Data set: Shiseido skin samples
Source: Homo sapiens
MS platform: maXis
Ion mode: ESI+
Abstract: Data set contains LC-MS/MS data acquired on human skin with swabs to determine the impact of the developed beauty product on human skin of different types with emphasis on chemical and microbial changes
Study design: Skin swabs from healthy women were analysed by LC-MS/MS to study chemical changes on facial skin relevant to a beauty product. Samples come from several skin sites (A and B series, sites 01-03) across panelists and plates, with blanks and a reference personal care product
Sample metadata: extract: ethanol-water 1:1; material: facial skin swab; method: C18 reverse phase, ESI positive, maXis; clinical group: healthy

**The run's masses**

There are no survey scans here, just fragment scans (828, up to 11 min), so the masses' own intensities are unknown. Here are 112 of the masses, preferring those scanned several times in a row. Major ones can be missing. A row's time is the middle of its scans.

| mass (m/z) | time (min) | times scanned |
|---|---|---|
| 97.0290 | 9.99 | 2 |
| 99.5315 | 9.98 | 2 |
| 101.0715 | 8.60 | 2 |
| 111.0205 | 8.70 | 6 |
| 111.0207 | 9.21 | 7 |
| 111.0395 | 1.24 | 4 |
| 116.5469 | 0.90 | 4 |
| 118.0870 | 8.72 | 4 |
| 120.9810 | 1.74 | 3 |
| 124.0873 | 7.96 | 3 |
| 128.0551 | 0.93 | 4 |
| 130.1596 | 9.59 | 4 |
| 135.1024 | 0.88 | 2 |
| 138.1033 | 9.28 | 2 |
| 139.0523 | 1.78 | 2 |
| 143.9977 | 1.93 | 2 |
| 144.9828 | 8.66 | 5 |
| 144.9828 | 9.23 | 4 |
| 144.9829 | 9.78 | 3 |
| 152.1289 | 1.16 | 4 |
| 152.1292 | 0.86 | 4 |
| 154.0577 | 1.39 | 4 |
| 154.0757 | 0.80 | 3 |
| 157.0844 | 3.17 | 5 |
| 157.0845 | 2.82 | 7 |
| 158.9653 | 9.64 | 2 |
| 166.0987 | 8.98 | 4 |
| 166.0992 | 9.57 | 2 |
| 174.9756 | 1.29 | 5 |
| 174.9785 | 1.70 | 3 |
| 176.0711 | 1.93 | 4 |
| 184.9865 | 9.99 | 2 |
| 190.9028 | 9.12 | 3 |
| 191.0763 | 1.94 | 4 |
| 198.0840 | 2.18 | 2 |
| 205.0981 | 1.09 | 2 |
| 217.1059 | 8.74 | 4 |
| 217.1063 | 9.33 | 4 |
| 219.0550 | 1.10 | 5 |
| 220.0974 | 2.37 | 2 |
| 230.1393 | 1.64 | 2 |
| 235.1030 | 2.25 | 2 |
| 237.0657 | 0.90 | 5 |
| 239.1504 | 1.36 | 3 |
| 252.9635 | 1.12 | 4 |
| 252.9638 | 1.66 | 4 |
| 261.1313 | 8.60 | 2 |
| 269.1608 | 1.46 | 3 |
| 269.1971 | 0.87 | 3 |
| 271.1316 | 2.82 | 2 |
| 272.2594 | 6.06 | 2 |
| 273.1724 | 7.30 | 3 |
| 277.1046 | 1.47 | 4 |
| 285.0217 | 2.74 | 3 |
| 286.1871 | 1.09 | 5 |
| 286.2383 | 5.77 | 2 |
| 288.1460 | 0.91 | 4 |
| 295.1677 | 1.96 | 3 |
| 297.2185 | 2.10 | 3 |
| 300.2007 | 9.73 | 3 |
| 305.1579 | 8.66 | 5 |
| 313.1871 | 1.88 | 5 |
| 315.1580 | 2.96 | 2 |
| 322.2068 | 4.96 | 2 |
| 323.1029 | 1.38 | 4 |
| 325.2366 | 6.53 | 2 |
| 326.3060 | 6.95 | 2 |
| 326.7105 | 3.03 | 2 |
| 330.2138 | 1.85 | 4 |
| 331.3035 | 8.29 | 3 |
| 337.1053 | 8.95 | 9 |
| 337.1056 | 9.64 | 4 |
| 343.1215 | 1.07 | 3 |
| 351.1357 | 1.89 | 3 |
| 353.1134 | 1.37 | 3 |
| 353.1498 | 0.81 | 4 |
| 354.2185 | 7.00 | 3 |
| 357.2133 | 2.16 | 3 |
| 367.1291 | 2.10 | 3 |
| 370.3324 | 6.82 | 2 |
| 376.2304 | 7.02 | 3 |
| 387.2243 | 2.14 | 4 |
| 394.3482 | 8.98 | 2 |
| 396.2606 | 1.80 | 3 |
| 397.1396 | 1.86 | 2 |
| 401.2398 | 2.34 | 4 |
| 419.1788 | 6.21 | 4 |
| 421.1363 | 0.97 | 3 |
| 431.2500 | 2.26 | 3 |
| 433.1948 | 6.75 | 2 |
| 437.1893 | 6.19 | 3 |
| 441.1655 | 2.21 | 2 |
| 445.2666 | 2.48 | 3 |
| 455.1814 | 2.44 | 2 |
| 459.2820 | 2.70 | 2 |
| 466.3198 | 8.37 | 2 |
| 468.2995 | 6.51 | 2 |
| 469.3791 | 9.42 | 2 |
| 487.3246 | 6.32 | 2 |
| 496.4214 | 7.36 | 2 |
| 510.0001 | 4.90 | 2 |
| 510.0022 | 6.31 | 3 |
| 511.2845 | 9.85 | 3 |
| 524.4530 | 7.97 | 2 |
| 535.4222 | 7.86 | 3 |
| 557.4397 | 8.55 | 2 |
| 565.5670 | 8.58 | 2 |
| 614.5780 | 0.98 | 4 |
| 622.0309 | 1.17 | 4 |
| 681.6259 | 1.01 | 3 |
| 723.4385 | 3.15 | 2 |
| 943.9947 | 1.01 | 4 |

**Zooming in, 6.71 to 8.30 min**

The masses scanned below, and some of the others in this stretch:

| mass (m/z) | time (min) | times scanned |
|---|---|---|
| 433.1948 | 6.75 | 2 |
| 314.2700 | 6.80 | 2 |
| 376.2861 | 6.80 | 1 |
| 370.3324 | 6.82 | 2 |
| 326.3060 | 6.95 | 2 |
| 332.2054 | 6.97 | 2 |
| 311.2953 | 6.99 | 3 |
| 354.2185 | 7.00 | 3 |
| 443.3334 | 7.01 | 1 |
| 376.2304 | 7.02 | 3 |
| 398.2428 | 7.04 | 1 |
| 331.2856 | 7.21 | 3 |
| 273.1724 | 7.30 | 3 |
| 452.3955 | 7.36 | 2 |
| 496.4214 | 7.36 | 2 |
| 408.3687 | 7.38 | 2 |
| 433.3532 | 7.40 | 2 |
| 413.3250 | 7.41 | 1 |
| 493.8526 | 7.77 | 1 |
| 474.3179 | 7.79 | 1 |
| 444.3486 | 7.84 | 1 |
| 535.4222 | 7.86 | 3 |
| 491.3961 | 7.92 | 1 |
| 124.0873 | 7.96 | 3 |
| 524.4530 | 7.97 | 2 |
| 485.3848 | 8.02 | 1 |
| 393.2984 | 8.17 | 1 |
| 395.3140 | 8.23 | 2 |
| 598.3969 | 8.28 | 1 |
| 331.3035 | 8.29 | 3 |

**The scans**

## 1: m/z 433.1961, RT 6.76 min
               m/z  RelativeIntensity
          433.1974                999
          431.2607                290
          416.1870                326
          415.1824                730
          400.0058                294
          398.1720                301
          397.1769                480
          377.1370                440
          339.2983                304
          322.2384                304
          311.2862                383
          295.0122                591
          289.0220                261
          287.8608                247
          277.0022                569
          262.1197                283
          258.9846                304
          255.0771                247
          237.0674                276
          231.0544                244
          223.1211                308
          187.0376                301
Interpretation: Neutral losses: H2O to 415.1824, 2 H2O to 397.1769, C4H8 to 377.1370. No confident formula. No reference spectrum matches.

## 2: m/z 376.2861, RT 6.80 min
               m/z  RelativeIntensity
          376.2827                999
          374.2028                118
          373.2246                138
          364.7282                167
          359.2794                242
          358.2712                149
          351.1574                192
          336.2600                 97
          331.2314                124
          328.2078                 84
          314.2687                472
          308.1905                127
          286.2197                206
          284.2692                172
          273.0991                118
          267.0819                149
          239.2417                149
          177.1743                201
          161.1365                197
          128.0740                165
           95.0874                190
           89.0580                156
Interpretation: Neutral losses: C2H7N to 331.2314. Best ion formula, uncertain: C23H38NO3+.

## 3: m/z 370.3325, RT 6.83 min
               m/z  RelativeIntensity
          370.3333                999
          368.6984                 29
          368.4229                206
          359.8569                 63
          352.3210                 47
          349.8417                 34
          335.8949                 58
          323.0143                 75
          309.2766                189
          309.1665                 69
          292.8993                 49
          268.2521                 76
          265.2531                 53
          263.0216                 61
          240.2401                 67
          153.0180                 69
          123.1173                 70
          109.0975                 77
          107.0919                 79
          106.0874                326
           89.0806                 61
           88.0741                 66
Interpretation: Neutral losses: H2O to 352.3210. Ion formula C22H44NO3+; adduct and structure open.

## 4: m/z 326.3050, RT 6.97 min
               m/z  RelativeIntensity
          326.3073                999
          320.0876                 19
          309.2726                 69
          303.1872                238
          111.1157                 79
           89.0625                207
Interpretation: Ion formula C20H40NO2+; adduct and structure open.

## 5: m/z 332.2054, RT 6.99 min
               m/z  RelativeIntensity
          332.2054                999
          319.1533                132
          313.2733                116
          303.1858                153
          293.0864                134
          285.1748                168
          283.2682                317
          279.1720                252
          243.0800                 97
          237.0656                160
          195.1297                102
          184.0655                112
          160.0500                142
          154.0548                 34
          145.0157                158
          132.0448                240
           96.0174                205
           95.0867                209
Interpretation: Small ions: 96.0174 C3H2N3O+, 95.0867 C7H11+. No confident formula. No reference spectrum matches.

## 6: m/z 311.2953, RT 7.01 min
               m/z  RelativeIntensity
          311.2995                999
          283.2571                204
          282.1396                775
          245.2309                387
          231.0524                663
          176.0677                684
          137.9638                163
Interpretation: Best ion formula, uncertain: C20H39O2+. This scan alone may not settle the call.

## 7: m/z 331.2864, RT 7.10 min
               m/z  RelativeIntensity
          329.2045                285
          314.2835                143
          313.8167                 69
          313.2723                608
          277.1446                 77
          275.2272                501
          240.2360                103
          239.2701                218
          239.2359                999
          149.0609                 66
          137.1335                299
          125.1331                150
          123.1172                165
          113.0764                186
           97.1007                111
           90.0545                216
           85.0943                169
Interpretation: Best ion formula, uncertain: C19H39O4+.

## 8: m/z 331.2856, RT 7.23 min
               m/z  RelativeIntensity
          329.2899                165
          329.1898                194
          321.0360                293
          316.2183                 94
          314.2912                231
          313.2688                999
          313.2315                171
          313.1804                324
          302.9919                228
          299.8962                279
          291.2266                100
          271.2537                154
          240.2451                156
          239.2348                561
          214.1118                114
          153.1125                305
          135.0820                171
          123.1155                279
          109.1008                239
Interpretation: C19H39O4+; most likely C19H38O4 as [M+H]+. No structure assigned. Much of the strong signal is not assigned to this ion.

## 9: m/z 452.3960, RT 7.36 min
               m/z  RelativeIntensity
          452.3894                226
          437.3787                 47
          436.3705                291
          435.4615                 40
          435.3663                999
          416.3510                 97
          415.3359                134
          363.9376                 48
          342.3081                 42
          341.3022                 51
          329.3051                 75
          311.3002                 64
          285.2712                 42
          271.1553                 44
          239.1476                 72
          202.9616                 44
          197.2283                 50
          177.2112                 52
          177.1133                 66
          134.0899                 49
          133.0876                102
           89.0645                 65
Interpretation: Neutral losses: NH3 to 435.3663. C24H54NO6+; most likely C24H50O6 as [M+NH4]+. No structure assigned. Class: Organooxygen compounds. This scan alone may not settle the call.
Candidates for C24H50O6 [M+NH4]+, with the chance of each:
CCCCCCCCCCCCCCOCCOCCOCCOCCOCCO, p=0.47
something else, p=0.53

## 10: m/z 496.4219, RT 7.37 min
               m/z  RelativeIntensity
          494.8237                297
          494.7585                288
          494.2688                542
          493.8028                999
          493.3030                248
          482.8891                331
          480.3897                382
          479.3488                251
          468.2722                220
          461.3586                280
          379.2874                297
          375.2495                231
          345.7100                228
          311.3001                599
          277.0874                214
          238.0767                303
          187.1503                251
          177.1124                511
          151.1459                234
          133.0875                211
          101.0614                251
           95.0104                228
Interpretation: Ion formula C26H58NO7+; adduct and structure open. This scan alone may not settle the call. Much of the strong signal is not assigned to this ion.

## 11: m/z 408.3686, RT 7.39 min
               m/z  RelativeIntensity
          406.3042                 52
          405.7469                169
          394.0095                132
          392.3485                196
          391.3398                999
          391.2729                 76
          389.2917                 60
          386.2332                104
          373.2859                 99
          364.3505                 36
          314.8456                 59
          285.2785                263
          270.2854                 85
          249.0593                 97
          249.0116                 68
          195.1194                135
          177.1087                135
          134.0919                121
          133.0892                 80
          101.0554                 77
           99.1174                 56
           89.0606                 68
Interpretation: Neutral losses: NH3 to 391.3398. Best ion formula, uncertain: C22H50NO5+.

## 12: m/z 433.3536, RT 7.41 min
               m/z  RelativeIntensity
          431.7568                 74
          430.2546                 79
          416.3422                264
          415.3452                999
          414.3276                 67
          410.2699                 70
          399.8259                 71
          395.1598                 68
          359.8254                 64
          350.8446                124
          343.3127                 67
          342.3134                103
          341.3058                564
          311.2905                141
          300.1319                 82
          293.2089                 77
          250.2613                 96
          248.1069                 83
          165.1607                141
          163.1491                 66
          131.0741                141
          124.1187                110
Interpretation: Neutral losses: H2O to 415.3452. C24H49O6+; most likely C24H48O6 as [M+H]+. No structure assigned. Class: Glycerolipids.
Candidates for C24H48O6 [M+H]+, with the chance of each:
3-(2,3-Dihydroxypropoxy)-2-hydroxypropyl stearate, CCCCCCCCCCCCCCCCCC(=O)OCC(O)COCC(O)CO, p=0.48
CC(C)CCCCCCCCCCCCCCC(=O)OCC(O)COCC(O)CO, p=0.08
CCCCCCCCCCCCCCCCCC(=O)OC(CO)COCC(O)CO, p=0.03
something else, p=0.41

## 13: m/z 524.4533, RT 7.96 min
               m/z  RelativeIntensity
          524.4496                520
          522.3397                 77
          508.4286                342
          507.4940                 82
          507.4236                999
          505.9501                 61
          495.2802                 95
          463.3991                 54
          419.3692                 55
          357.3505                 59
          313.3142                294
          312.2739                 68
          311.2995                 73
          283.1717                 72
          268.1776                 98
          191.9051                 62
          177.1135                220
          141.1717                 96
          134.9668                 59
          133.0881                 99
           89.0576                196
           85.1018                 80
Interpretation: Neutral losses: NH3 to 507.4236. Best ion formula, uncertain: C28H62NO7+.
Candidates for C28H58O7 [M+NH4]+, with the chance of each:
CCCCCCCCCCCCCCCCOCCOCCOCCOCCOCCOCCO, p=0.38
something else, p=0.62

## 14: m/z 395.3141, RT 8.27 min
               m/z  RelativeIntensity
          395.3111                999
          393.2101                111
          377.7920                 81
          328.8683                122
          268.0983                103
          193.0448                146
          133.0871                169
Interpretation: Best ion formula, uncertain: C24H43O4+. This scan alone may not settle the call.

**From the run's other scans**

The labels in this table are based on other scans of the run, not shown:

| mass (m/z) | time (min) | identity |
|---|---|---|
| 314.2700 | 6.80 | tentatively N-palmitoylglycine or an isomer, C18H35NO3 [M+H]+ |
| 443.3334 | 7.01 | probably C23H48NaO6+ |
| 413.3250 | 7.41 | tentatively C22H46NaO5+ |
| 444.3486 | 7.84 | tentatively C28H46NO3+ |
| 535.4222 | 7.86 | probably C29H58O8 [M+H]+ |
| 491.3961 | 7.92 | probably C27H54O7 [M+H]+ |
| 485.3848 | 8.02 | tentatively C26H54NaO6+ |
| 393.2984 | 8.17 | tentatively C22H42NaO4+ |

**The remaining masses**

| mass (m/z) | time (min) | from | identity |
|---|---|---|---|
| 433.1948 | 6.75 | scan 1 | not assigned |
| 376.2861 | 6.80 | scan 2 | tentatively C23H38NO3+ |
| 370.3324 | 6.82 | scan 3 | probably C22H44NO3+ |
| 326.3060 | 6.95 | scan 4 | probably C20H40NO2+ |
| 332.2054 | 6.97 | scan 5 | not assigned |
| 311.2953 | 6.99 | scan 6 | tentatively C20H39O2+ |
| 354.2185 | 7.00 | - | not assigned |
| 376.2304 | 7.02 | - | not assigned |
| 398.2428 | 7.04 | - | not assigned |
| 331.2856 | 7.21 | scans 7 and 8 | probably C19H38O4 [M+H]+ (the spectrum may be mixed) |
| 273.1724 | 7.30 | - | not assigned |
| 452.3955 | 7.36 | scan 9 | probably C24H50O6 [M+NH4]+ |
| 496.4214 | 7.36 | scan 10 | probably C26H58NO7+ (the spectrum may be mixed) |
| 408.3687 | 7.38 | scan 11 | tentatively C22H50NO5+ |
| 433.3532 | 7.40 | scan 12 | probably C24H48O6 [M+H]+ |
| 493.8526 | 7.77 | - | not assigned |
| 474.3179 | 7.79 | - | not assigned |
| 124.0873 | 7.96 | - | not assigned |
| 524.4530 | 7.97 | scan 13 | tentatively C28H62NO7+ |
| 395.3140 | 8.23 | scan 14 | tentatively C24H43O4+ |
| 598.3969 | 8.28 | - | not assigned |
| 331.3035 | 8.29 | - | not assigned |